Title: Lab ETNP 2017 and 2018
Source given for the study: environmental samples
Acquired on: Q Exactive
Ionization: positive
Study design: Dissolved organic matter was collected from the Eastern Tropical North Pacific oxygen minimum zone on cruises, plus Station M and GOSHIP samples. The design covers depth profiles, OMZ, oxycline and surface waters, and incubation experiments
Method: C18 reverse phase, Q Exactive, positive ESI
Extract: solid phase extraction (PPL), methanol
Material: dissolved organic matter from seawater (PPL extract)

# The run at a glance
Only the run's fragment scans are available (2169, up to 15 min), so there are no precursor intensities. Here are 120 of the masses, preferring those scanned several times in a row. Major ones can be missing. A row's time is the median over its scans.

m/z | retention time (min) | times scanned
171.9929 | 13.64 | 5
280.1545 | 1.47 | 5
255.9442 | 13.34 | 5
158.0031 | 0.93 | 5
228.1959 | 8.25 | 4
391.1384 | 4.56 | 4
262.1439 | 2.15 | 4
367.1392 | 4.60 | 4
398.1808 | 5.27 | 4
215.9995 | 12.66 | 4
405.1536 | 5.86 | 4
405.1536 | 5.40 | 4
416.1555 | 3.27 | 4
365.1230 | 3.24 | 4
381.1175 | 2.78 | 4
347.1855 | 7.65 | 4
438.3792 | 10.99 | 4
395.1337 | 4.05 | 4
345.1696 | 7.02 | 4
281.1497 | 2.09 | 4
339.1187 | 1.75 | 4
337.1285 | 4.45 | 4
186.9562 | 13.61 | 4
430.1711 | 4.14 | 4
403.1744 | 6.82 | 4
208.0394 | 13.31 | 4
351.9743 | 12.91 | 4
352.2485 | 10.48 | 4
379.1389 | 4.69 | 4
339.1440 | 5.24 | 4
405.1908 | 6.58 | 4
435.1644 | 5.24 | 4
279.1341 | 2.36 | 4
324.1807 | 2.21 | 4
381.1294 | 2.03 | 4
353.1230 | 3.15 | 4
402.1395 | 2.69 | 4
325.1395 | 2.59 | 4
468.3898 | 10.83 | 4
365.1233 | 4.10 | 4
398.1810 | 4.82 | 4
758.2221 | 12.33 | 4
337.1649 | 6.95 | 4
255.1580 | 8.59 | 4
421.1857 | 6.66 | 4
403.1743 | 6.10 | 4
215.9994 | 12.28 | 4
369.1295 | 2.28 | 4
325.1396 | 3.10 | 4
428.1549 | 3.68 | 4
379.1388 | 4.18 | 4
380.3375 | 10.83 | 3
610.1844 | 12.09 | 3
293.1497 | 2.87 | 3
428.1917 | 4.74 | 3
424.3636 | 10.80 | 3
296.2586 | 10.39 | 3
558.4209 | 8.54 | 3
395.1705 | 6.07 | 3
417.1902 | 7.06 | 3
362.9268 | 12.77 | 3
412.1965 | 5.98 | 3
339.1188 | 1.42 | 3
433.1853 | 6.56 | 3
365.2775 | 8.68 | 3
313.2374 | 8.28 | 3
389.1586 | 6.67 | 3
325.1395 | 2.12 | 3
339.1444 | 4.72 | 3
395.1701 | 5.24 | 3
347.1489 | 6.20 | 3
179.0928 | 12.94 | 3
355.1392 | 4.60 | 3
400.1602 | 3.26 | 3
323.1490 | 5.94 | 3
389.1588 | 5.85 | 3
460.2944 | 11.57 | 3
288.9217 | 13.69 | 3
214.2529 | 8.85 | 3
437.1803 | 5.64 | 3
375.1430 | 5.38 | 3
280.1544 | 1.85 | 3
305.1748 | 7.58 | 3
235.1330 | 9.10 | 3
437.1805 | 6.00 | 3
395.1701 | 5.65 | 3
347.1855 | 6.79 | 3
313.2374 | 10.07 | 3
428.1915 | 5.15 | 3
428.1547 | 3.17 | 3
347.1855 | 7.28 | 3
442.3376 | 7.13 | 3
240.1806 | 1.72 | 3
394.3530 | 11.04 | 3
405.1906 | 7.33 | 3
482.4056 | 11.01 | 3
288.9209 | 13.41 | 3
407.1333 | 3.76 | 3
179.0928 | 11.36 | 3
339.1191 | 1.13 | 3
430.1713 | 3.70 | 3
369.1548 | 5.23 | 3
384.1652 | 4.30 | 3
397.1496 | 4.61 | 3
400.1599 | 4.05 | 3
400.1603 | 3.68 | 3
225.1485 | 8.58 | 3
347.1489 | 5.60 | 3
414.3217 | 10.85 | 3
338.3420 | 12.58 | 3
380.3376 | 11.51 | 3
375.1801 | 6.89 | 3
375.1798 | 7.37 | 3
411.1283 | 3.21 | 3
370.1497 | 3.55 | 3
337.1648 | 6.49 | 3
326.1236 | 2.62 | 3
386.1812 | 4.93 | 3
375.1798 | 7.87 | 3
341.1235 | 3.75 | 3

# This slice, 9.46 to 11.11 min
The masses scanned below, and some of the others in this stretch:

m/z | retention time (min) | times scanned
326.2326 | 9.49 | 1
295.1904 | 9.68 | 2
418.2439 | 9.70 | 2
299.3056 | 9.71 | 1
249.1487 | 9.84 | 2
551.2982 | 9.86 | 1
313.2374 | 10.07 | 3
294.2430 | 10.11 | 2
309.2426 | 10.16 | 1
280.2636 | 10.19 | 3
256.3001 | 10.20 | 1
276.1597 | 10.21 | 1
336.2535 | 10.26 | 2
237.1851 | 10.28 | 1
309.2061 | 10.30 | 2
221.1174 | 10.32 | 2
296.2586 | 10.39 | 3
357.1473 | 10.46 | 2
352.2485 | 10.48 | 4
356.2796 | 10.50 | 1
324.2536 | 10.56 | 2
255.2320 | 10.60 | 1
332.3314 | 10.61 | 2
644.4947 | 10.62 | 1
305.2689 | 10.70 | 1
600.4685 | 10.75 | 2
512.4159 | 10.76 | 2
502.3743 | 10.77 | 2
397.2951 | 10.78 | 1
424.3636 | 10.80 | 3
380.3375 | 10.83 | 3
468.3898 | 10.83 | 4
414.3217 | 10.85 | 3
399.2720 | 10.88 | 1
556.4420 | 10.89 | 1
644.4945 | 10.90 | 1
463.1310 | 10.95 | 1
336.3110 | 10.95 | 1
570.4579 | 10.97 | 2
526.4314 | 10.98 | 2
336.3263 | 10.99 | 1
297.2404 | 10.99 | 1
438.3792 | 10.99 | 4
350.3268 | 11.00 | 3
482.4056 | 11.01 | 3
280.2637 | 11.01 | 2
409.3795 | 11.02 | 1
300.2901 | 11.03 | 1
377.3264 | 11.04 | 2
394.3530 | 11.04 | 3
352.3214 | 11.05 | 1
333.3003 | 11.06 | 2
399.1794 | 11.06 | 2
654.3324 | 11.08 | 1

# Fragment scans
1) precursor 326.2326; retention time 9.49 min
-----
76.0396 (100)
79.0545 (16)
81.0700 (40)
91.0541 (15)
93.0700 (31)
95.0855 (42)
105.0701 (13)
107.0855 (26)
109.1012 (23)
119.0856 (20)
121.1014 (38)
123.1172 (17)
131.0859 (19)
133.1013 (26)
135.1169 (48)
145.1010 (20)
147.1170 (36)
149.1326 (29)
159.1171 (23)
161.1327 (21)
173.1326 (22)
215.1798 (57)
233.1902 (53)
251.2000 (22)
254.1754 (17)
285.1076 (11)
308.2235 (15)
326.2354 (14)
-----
A weak lead: FA 16:2;O amide of glycine, C18H31NO4, [M+H]+. Estimated probability 0.70.
Peak assignments: m/z 326.2354 precursor | m/z 254.1754 C14H24NO3+ (loss of C4H8O) | m/z 251.2000 C16H27O2+ (loss of C2H5NO2) | m/z 233.1902 C16H25O+ (loss of C2H7NO3) | m/z 215.1798 C16H23+ | m/z 173.1326 C13H17+ | m/z 161.1327 C12H17+ (loss of C6H15NO4) | m/z 159.1171 C12H15+ | m/z 149.1326 C11H17+ (loss of C7H15NO4) | m/z 147.1170 C11H15+ (loss of C7H17NO4) | m/z 145.1010 C11H13+ | m/z 135.1169 C10H15+ (loss of C8H17NO4) | m/z 133.1013 C10H13+ (loss of C8H19NO4) | m/z 131.0859 C10H11+ | m/z 123.1172 C9H15+ | m/z 121.1014 C9H13+ | m/z 119.0856 C9H11+ | m/z 109.1012 C8H13+ | m/z 107.0855 C8H11+ | m/z 105.0701 C8H9+ | m/z 95.0855 C7H11+ | m/z 93.0700 C7H9+ | m/z 91.0541 C7H7+ | m/z 81.0700 C6H9+ | m/z 79.0545 C6H7+ | m/z 76.0396 C2H6NO2+

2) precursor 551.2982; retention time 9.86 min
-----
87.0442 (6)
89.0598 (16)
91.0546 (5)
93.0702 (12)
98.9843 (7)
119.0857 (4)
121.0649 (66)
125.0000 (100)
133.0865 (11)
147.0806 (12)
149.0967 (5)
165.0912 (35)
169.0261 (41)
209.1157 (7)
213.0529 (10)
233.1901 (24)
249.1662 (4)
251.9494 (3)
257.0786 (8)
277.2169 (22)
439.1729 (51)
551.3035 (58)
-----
Tentative formulas, best first: C26H48O10P+, score 0.44; C31H44NaO7+, score 0.27. Small ions: 165.0912 C10H13O2+, 133.0865 C6H13O3+, 121.0649 C8H9O+, 93.0702 C7H9+, 91.0546 C7H7+, 89.0598 C4H9O2+, 87.0442 C4H7O2+.

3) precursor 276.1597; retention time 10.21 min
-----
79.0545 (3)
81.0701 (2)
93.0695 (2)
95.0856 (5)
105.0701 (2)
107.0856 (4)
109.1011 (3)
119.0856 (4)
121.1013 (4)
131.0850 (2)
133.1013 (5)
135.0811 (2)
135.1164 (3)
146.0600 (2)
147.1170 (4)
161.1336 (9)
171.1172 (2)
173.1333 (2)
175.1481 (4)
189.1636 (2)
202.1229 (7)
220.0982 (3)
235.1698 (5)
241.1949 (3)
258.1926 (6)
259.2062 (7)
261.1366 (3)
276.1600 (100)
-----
The ion is C16H22NO3+. Another ion of the same compound would help confirm this. Estimated probability 0.96.
Peak assignments: m/z 276.1600 precursor | m/z 261.1366 C15H19NO3+• | m/z 202.1229 C13H16NO+ (loss of C3H6O2) | m/z 189.1636 C14H21+ (loss of C2HNO3) | m/z 175.1481 C13H19+ (loss of C3H3NO3) | m/z 173.1333 C13H17+ (loss of C3H5NO3) | m/z 171.1172 C13H15+ (loss of C3H7NO3) | m/z 161.1336 C12H17+ (loss of C4H5NO3) | m/z 147.1170 C11H15+ (loss of C5H7NO3) | m/z 146.0600 C9H8NO+ (loss of C7H14O2) | m/z 135.1164 C10H15+ (loss of C6H7NO3) | m/z 135.0811 C9H11O+ (loss of C7H11NO2) | m/z 133.1013 C10H13+ (loss of C6H9NO3) | m/z 131.0850 C10H11+ (loss of C6H11NO3) | m/z 121.1013 C9H13+ (loss of C7H9NO3) | m/z 119.0856 C9H11+ (loss of C7H11NO3) | m/z 109.1011 C8H13+ (loss of C8H9NO3) | m/z 107.0856 C8H11+ (loss of C8H11NO3) | m/z 105.0701 C8H9+ (loss of C8H13NO3) | m/z 95.0856 C7H11+ (loss of C9H11NO3) | m/z 93.0695 C7H9+ (loss of C9H13NO3) | m/z 81.0701 C6H9+ (loss of C10H13NO3) | m/z 79.0545 C6H7+ (loss of C10H15NO3)

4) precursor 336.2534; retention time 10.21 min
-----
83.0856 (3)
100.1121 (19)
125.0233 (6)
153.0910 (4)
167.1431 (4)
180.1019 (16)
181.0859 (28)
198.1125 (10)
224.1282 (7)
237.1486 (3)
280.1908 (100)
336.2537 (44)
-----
Ion C20H34NO3+, likely [M+H]+ of C20H33NO3; structure open. Estimated probability 0.97.
Peak assignments: m/z 336.2537 precursor | m/z 280.1908 C16H26NO3+ (loss of C4H8) | m/z 224.1282 C12H18NO3+ (loss of C8H16) | m/z 198.1125 C10H16NO3+ (loss of C10H18) | m/z 181.0859 C10H13O3+ (loss of C10H21N) | m/z 180.1019 C10H14NO2+ (loss of C10H20O) | m/z 167.1431 C11H19O+ (loss of C9H15NO2) | m/z 153.0910 C9H13O2+ (loss of C11H21NO) | m/z 125.0233 C6H5O3+ | m/z 100.1121 C6H14N+

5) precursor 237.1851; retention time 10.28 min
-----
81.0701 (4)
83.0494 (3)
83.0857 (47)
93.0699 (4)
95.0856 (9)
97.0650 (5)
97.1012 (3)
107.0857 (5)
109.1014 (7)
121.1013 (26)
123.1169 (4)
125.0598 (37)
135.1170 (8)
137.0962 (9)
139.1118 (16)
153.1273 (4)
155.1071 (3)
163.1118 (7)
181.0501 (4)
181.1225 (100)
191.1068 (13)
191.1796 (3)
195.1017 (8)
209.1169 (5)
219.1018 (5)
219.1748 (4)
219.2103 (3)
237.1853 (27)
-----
Ion C15H25O2+, likely [M+H]+ of C15H24O2; structure open. Estimated probability 0.97. Likely class: Prenol lipids.
Peak assignments: m/z 237.1853 precursor | m/z 219.1748 C15H23O+ (loss of H2O) | m/z 181.1225 C11H17O2+ (loss of C4H8) | m/z 163.1118 C11H15O+ (loss of C4H10O) | m/z 139.1118 C9H15O+ (loss of C6H10O) | m/z 137.0962 C9H13O+ (loss of C6H12O) | m/z 135.1170 C10H15+ (loss of C5H10O2) | m/z 125.0598 C7H9O2+ (loss of C8H16) | m/z 121.1013 C9H13+ (loss of C6H12O2) | m/z 109.1014 C8H13+ (loss of C7H12O2) | m/z 107.0857 C8H11+ (loss of C7H14O2) | m/z 97.0650 C6H9O+ (loss of C9H16O) | m/z 95.0856 C7H11+ (loss of C8H14O2) | m/z 93.0699 C7H9+ (loss of C8H16O2) | m/z 83.0857 C6H11+ (loss of C9H14O2) | m/z 81.0701 C6H9+ (loss of C9H16O2)

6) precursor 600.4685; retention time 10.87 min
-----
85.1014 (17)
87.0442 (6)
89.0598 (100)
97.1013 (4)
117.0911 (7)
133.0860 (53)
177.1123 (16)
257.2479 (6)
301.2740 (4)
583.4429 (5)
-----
[M+NH4]+ of C30H62O10; a weak lead is CCCCCCCCCCOCC(C)OCC(C)OCCOCCOCCOCCOCCOCCOCCO or something close to it. Estimated probability 0.50. Likely class: Organooxygen compounds.
Peak assignments: m/z 583.4429 C30H63O10+ (loss of NH3) | m/z 257.2479 C16H33O2+ | m/z 177.1123 C8H17O4+ | m/z 133.0860 C6H13O3+ | m/z 117.0911 C6H13O2+ | m/z 97.1013 C7H13+ | m/z 89.0598 C4H9O2+ | m/z 87.0442 C4H7O2+ | m/z 85.1014 C6H13+

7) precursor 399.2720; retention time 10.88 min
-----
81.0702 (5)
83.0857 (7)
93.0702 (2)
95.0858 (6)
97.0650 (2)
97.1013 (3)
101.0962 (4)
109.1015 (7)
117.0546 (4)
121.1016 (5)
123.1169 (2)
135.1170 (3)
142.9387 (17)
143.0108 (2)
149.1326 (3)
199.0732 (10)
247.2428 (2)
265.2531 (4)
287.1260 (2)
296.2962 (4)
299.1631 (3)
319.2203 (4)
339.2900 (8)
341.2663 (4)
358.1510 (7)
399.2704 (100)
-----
Ion C20H40NaO6+, likely [M+Na]+ of C20H40O6; structure open. Another ion of the same compound would help confirm this. Estimated probability 0.87.
Peak assignments: m/z 399.2704 precursor | m/z 341.2663 C18H38NaO4+ (loss of C2H2O2) | m/z 265.2531 C18H33O+ | m/z 247.2428 C18H31+ | m/z 149.1326 C11H17+ | m/z 135.1170 C10H15+ | m/z 123.1169 C9H15+ | m/z 121.1016 C9H13+ | m/z 117.0546 C5H9O3+ | m/z 109.1015 C8H13+ | m/z 101.0962 C6H13O+ | m/z 97.1013 C7H13+ | m/z 97.0650 C6H9O+ | m/z 95.0858 C7H11+ | m/z 93.0702 C7H9+ | m/z 83.0857 C6H11+ | m/z 81.0702 C6H9+

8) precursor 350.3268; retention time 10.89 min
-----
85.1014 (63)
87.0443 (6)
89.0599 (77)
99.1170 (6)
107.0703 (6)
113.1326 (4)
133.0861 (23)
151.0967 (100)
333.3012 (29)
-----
[M+NH4]+ of C19H40O4; a weak lead is 2-[2-(2-tridecoxyethoxy)ethoxy]ethanol, CCCCCCCCCCCCCOCCOCCOCCO or something close to it. Estimated probability 0.57. Likely class: Organooxygen compounds.
Peak assignments: m/z 333.3012 C19H41O4+ (loss of NH3) | m/z 151.0967 C6H15O4+ (loss of C13H29N) | m/z 113.1326 C8H17+ | m/z 107.0703 C4H11O3+ | m/z 99.1170 C7H15+ | m/z 87.0443 C4H7O2+ | m/z 85.1014 C6H13+

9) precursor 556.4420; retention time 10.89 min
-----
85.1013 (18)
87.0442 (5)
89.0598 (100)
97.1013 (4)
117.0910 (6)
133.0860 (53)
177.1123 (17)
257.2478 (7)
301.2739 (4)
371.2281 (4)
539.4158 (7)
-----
[M+NH4]+ of C28H58O9; a weak lead is Octaethylene glycol monododecyl ether, CCCCCCCCCCCCOCCOCCOCCOCCOCCOCCOCCOCCO or something close to it. Estimated probability 0.58.
Peak assignments: m/z 539.4158 C28H59O9+ (loss of NH3) | m/z 371.2281 C16H35O9+ (loss of C12H27N) | m/z 257.2478 C16H33O2+ | m/z 177.1123 C8H17O4+ | m/z 133.0860 C6H13O3+ | m/z 117.0910 C6H13O2+ | m/z 89.0598 C4H9O2+ | m/z 87.0442 C4H7O2+ | m/z 85.1013 C6H13+

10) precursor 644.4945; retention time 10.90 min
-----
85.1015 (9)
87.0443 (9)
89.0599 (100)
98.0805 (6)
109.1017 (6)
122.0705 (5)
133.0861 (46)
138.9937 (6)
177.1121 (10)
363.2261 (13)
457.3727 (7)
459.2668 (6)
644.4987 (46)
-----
[M+NH4]+ of C32H66O11; a weak lead is CCCCCCCCCCCCOCCOCCOCCOCCOCCOCCOCCOCCOCCOCCO or something close to it. Estimated probability 0.63. Likely class: Organooxygen compounds.
Peak assignments: m/z 644.4987 precursor | m/z 177.1121 C8H17O4+ | m/z 133.0861 C6H13O3+ | m/z 109.1017 C8H13+ | m/z 89.0599 C4H9O2+ | m/z 87.0443 C4H7O2+ | m/z 85.1015 C6H13+

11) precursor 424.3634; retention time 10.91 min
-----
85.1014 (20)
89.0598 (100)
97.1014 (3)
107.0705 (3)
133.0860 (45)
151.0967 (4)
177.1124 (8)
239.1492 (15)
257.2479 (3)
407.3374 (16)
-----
[M+NH4]+ of C22H46O6; probably Laureth-5, CCCCCCCCCCCCOCCOCCOCCOCCOCCO or a near isomer. Estimated probability 0.82.
Peak assignments: m/z 407.3374 C22H47O6+ (loss of NH3) | m/z 239.1492 C10H23O6+ (loss of C12H27N) | m/z 151.0967 C6H15O4+ | m/z 85.1014 C6H13+

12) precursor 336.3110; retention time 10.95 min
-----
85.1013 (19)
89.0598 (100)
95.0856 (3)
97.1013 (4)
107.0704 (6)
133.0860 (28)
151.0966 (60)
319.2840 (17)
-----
[M+NH4]+ of C18H38O4; probably Triethylene Glycol Monododecyl Ether, CCCCCCCCCCCCOCCOCCOCCO or a near isomer. Estimated probability 0.72.
Peak assignments: m/z 319.2840 C18H39O4+ (loss of NH3) | m/z 151.0966 C6H15O4+ (loss of C12H27N) | m/z 107.0704 C4H11O3+ | m/z 85.1013 C6H13+

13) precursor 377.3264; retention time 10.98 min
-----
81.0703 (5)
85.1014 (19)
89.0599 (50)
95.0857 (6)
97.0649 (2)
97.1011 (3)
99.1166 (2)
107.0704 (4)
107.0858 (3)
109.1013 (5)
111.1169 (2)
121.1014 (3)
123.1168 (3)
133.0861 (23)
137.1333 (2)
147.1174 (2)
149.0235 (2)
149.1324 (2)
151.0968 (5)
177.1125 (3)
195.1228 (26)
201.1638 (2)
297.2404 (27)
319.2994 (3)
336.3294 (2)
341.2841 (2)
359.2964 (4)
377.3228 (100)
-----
Small ions: 151.0968 C6H15O4+, 133.0861 C6H13O3+, 123.1168 C9H15+, 121.1014 C9H13+, 109.1013 C8H13+, 107.0858 C8H11+, 107.0704 C4H11O3+, 97.1011 C7H13+, 95.0857 C7H11+, 89.0599 C4H9O2+, 85.1014 C6H13+, 81.0703 C6H9+.

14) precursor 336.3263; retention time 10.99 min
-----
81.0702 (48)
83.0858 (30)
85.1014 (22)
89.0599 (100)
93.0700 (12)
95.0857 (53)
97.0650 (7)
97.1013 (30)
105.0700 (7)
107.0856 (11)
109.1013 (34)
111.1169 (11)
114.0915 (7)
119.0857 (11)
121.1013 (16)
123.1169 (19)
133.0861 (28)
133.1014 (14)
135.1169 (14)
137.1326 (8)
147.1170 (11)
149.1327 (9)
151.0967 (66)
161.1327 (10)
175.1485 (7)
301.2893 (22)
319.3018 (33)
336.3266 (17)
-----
Best ion formula, uncertain: C22H42NO+. Estimated probability 0.87.
Peak assignments: m/z 336.3266 precursor | m/z 301.2893 C22H37+ (loss of H2O + NH3) | m/z 175.1485 C13H19+ | m/z 161.1327 C12H17+ | m/z 149.1327 C11H17+ (loss of C11H25NO) | m/z 147.1170 C11H15+ | m/z 137.1326 C10H17+ (loss of C12H25NO) | m/z 135.1169 C10H15+ | m/z 133.1014 C10H13+ | m/z 123.1169 C9H15+ | m/z 121.1013 C9H13+ | m/z 119.0857 C9H11+ | m/z 114.0915 C6H12NO+ | m/z 111.1169 C8H15+ | m/z 109.1013 C8H13+ | m/z 107.0856 C8H11+ | m/z 105.0700 C8H9+ | m/z 97.1013 C7H13+ | m/z 97.0650 C6H9O+ | m/z 95.0857 C7H11+ | m/z 93.0700 C7H9+ | m/z 85.1014 C6H13+ | m/z 83.0858 C6H11+ | m/z 81.0702 C6H9+

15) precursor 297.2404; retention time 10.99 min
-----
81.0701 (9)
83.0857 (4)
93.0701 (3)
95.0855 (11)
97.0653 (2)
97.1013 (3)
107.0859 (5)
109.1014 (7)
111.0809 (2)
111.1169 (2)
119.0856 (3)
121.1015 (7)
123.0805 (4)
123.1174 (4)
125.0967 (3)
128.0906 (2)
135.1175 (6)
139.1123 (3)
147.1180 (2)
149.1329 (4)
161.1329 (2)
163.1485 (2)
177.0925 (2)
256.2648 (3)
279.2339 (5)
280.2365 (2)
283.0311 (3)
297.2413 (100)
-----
Ion C16H34NaO3+, likely [M+Na]+ of C16H34O3; structure open. Another ion of the same compound would help confirm this. Estimated probability 0.86.
Peak assignments: m/z 297.2413 precursor | m/z 163.1485 C12H19+ | m/z 149.1329 C11H17+ | m/z 139.1123 C9H15O+ | m/z 135.1175 C10H15+ | m/z 125.0967 C8H13O+ | m/z 123.1174 C9H15+ | m/z 121.1015 C9H13+ | m/z 111.1169 C8H15+ | m/z 111.0809 C7H11O+ | m/z 109.1014 C8H13+ | m/z 107.0859 C8H11+ | m/z 97.1013 C7H13+ | m/z 97.0653 C6H9O+ | m/z 95.0855 C7H11+ | m/z 93.0701 C7H9+ | m/z 83.0857 C6H11+ | m/z 81.0701 C6H9+

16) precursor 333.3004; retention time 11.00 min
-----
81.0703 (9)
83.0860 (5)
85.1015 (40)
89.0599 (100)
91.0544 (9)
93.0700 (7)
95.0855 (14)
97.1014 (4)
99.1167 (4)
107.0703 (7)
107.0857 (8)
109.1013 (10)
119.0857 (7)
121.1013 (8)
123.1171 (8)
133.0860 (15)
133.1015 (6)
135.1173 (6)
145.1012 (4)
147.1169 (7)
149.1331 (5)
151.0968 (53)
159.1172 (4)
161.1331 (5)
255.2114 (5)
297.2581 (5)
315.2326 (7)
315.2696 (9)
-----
Elutes with scan 8, and the two masses fit one molecule, C19H40O4, as [M+NH4]+ there and [M+H]+ here. [M+H]+ of C19H40O4; a weak lead is 2-[2-(2-tridecoxyethoxy)ethoxy]ethanol, CCCCCCCCCCCCCOCCOCCOCCO or something close to it. Estimated probability 0.51.
Candidates for C19H40O4 [M+H]+, with the chance of each: 2-[2-(2-tridecoxyethoxy)ethoxy]ethanol, CCCCCCCCCCCCCOCCOCCOCCO, p=18% | other, p=82%
Peak assignments: m/z 161.1331 C12H17+ | m/z 151.0968 C6H15O4+ (loss of C13H26) | m/z 149.1331 C11H17+ | m/z 147.1169 C11H15+ | m/z 135.1173 C10H15+ | m/z 133.1015 C10H13+ | m/z 123.1171 C9H15+ | m/z 121.1013 C9H13+ | m/z 119.0857 C9H11+ | m/z 109.1013 C8H13+ | m/z 107.0857 C8H11+ | m/z 107.0703 C4H11O3+ | m/z 99.1167 C7H15+ | m/z 97.1014 C7H13+ | m/z 95.0855 C7H11+ | m/z 93.0700 C7H9+ | m/z 91.0544 C7H7+ | m/z 85.1015 C6H13+ | m/z 83.0860 C6H11+ | m/z 81.0703 C6H9+

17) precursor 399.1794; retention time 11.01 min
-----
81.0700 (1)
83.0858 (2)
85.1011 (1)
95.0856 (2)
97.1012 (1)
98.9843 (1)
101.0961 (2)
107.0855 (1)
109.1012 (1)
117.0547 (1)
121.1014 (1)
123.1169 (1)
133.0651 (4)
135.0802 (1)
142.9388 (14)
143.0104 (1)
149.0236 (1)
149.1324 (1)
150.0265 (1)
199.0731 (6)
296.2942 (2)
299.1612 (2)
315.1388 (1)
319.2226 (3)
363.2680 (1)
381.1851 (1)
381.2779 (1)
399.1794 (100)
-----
Best ion formula, uncertain: C21H28NaO6+. Estimated probability 0.59.
Peak assignments: m/z 399.1794 precursor | m/z 299.1612 C17H24NaO3+ (loss of C4H4O3) | m/z 199.0731 C11H12NaO2+ | m/z 149.1324 C11H17+ | m/z 149.0236 C8H5O3+ | m/z 143.0104 C7H4NaO2+ | m/z 135.0802 C9H11O+ | m/z 133.0651 C9H9O+ | m/z 123.1169 C9H15+ | m/z 121.1014 C9H13+ | m/z 117.0547 C5H9O3+ | m/z 109.1012 C8H13+ | m/z 107.0855 C8H11+ | m/z 101.0961 C6H13O+ | m/z 97.1012 C7H13+ | m/z 95.0856 C7H11+ | m/z 85.1011 C6H13+ | m/z 83.0858 C6H11+ | m/z 81.0700 C6H9+

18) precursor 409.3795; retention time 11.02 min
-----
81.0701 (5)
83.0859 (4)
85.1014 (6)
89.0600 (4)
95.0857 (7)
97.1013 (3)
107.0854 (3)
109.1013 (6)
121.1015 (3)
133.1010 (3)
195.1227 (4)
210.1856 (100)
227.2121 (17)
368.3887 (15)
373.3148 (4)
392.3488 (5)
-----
Best ion formula, uncertain: C25H49N2O2+. Estimated probability 0.69.
Peak assignments: m/z 227.2121 C13H27N2O+ (loss of C12H22O) | m/z 210.1856 C13H24NO+ (loss of C12H25NO) | m/z 109.1013 C8H13+ | m/z 95.0857 C7H11+ | m/z 85.1014 C6H13+ | m/z 81.0701 C6H9+

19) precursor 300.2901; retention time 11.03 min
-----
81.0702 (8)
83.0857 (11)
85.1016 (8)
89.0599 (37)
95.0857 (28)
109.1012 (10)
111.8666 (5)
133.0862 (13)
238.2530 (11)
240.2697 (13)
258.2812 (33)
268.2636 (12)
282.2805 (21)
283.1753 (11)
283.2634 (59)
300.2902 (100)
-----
[M+H]+ of C18H37NO2; a weak lead is Palmitoylethanolamide, CCCCCCCCCCCCCCCC(=O)NCCO or something close to it. Estimated probability 0.63.
Candidates for C18H37NO2 [M+H]+, with the chance of each: Palmitoylethanolamide, CCCCCCCCCCCCCCCC(=O)NCCO, p=30% | 2-aminoethyl hexadecanoate, CCCCCCCCCCCCCCCC(=O)OCCN, p=3% | N-(3-hydroxypropyl)pentadecanamide, CCCCCCCCCCCCCCC(=O)NCCCO, p=3% | other, p=64%
Peak assignments: m/z 300.2902 precursor | m/z 283.2634 C18H35O2+ (loss of NH3) | m/z 268.2636 C17H34NO+ (loss of CH4O) | m/z 240.2697 C16H34N+ (loss of C2H4O2) | m/z 238.2530 C16H32N+ (loss of C2H6O2) | m/z 109.1012 C8H13+ | m/z 95.0857 C7H11+ | m/z 85.1016 C6H13+ | m/z 83.0857 C6H11+ | m/z 81.0702 C6H9+

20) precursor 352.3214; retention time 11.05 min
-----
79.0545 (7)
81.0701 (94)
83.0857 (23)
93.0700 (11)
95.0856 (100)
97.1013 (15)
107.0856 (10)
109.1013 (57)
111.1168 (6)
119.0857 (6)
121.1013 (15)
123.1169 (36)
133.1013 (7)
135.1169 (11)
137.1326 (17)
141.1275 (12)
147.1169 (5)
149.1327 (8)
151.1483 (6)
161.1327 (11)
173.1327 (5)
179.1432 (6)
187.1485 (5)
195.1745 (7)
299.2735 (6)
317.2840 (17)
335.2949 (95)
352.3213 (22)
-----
A weak lead: FA 22:3, C22H38O2, [M+NH4]+. Estimated probability 0.55.
Peak assignments: m/z 352.3213 precursor | m/z 335.2949 C22H39O2+ (loss of NH3) | m/z 317.2840 C22H37O+ (loss of H2O + NH3) | m/z 299.2735 C22H35+ (loss of 2 H2O + NH3) | m/z 195.1745 C13H23O+ (loss of C9H19NO) | m/z 187.1485 C14H19+ | m/z 179.1432 C12H19O+ (loss of C10H23NO) | m/z 173.1327 C13H17+ | m/z 161.1327 C12H17+ | m/z 151.1483 C11H19+ | m/z 149.1327 C11H17+ | m/z 147.1169 C11H15+ | m/z 141.1275 C9H17O+ | m/z 137.1326 C10H17+ | m/z 135.1169 C10H15+ | m/z 133.1013 C10H13+ | m/z 123.1169 C9H15+ | m/z 121.1013 C9H13+ | m/z 119.0857 C9H11+ | m/z 111.1168 C8H15+ | m/z 109.1013 C8H13+ | m/z 107.0856 C8H11+ | m/z 97.1013 C7H13+ | m/z 95.0856 C7H11+ | m/z 93.0700 C7H9+ | m/z 83.0857 C6H11+ | m/z 81.0701 C6H9+ | m/z 79.0545 C6H7+

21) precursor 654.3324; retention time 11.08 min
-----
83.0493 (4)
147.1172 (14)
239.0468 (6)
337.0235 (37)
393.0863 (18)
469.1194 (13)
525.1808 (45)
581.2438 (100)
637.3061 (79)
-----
Tentatively CC(C)(C)c1ccc(OP2(=O)OCC3(CO2)COP(=O)(Oc2ccc(C(C)(C)C)cc2C(C)(C)C)OC3)c(C(C)(C)C)c1 (C33H50O8P2, [M+NH4]+). Estimated probability 0.66. Likely class: Organic phosphoric acids and derivatives.
Candidates for C33H50O8P2 [M+NH4]+, with the chance of each: CC(C)(C)c1ccc(OP2(=O)OCC3(CO2)COP(=O)(Oc2ccc(C(C)(C)C)cc2C(C)(C)C)OC3)c(C(C)(C)C)c1, p=66% | other, p=34%
Peak assignments: m/z 637.3061 C33H51O8P2+ (loss of NH3) | m/z 581.2438 C29H43O8P2+ (loss of C4H11N) | m/z 525.1808 C25H35O8P2+ (loss of C8H19N) | m/z 393.0863 C15H23O8P2+ | m/z 337.0235 C11H15O8P2+ | m/z 239.0468 C11H12O4P+ | m/z 147.1172 C11H15+

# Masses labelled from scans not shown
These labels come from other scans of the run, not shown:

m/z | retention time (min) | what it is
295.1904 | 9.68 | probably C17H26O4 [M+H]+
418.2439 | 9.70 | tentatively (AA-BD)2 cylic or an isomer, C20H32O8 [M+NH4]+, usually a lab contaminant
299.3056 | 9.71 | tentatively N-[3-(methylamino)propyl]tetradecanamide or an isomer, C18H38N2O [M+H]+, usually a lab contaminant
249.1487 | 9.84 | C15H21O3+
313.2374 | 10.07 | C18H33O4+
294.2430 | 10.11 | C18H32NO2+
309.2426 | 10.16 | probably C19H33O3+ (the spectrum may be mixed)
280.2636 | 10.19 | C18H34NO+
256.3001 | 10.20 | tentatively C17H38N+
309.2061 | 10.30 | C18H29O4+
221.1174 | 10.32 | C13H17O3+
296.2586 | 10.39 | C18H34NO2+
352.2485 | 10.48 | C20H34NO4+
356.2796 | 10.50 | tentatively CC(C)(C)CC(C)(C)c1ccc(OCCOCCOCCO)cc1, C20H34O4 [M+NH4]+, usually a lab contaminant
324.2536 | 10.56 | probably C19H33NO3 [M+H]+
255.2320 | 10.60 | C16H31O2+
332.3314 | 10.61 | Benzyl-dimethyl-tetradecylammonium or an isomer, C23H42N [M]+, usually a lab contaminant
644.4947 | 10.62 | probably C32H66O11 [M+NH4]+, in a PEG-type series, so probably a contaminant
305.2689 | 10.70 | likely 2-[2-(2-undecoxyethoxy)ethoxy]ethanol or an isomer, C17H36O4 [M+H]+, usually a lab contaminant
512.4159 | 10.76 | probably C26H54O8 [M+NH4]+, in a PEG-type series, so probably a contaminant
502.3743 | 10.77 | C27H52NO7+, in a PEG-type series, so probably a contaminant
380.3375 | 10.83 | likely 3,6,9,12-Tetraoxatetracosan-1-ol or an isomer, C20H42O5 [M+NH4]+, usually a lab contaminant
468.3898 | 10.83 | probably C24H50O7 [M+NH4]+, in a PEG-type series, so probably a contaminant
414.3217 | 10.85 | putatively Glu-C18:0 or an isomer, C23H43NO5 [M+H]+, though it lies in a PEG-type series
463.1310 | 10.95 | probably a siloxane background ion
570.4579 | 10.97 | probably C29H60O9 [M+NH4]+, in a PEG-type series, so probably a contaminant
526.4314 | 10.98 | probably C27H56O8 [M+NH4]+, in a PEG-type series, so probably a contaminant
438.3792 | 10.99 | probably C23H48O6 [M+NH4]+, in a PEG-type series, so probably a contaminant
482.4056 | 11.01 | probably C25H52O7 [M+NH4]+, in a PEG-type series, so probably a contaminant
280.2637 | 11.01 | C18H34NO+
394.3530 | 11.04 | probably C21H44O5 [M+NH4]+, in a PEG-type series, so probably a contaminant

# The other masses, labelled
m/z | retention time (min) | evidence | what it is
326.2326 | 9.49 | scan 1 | tentatively FA 16:2;O amide of glycine, C18H31NO4 [M+H]+
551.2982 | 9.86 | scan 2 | unassigned
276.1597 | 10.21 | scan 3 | probably C16H22NO3+
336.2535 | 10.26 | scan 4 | probably C20H33NO3 [M+H]+
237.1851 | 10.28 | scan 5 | probably C15H24O2 [M+H]+
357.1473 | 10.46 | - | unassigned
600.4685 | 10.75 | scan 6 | tentatively CCCCCCCCCCOCC(C)OCC(C)OCCOCCOCCOCCOCCOCCOCCO or an isomer, C30H62O10 [M+NH4]+, usually a lab contaminant
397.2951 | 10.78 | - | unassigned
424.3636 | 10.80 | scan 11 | likely Laureth-5 or an isomer, C22H46O6 [M+NH4]+, usually a lab contaminant
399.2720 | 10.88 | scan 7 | probably C20H40O6 [M+Na]+
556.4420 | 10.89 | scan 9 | tentatively Octaethylene glycol monododecyl ether or an isomer, C28H58O9 [M+NH4]+, usually a lab contaminant
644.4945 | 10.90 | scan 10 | tentatively CCCCCCCCCCCCOCCOCCOCCOCCOCCOCCOCCOCCOCCOCCO or an isomer, C32H66O11 [M+NH4]+, usually a lab contaminant
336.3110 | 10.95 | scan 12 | likely Triethylene Glycol Monododecyl Ether or an isomer, C18H38O4 [M+NH4]+, usually a lab contaminant
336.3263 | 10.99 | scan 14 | tentatively C22H42NO+
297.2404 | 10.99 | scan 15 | probably C16H34O3 [M+Na]+
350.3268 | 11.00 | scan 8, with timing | probably [M+NH4]+ of the molecule that gives 333.3003 (tentatively 2-[2-(2-tridecoxyethoxy)ethoxy]ethanol or an isomer), usually a lab contaminant
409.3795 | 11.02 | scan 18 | tentatively C25H49N2O2+
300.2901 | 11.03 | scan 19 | tentatively Palmitoylethanolamide or an isomer, C18H37NO2 [M+H]+
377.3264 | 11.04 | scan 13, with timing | probably [M+H]+ of the molecule that gives 394.3530 (C21H44O5), in a PEG-type series, so probably a contaminant
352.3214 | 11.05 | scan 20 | tentatively FA 22:3, C22H38O2 [M+NH4]+
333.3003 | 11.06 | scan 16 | tentatively 2-[2-(2-tridecoxyethoxy)ethoxy]ethanol or an isomer, C19H40O4 [M+H]+, usually a lab contaminant
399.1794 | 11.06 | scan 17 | tentatively C21H28NaO6+
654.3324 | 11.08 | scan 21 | tentatively CC(C)(C)c1ccc(OP2(=O)OCC3(CO2)COP(=O)(Oc2ccc(C(C)(C)C)cc2C(C)(C)C)OC3)c(C(C)(C)C)c1, C33H50O8P2 [M+NH4]+, usually a lab contaminant

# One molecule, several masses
- At 11.04 min, 2 masses probably come from one molecule, C21H44O5, in a PEG-type series, so probably a contaminant: 394.3530 [M+NH4]+ and 377.3264 [M+H]+.
- At 11.06 min, 2 masses probably come from one molecule, tentatively 2-[2-(2-tridecoxyethoxy)ethoxy]ethanol or an isomer (C19H40O4), usually a lab contaminant: 333.3003 [M+H]+ and 350.3268 [M+NH4]+.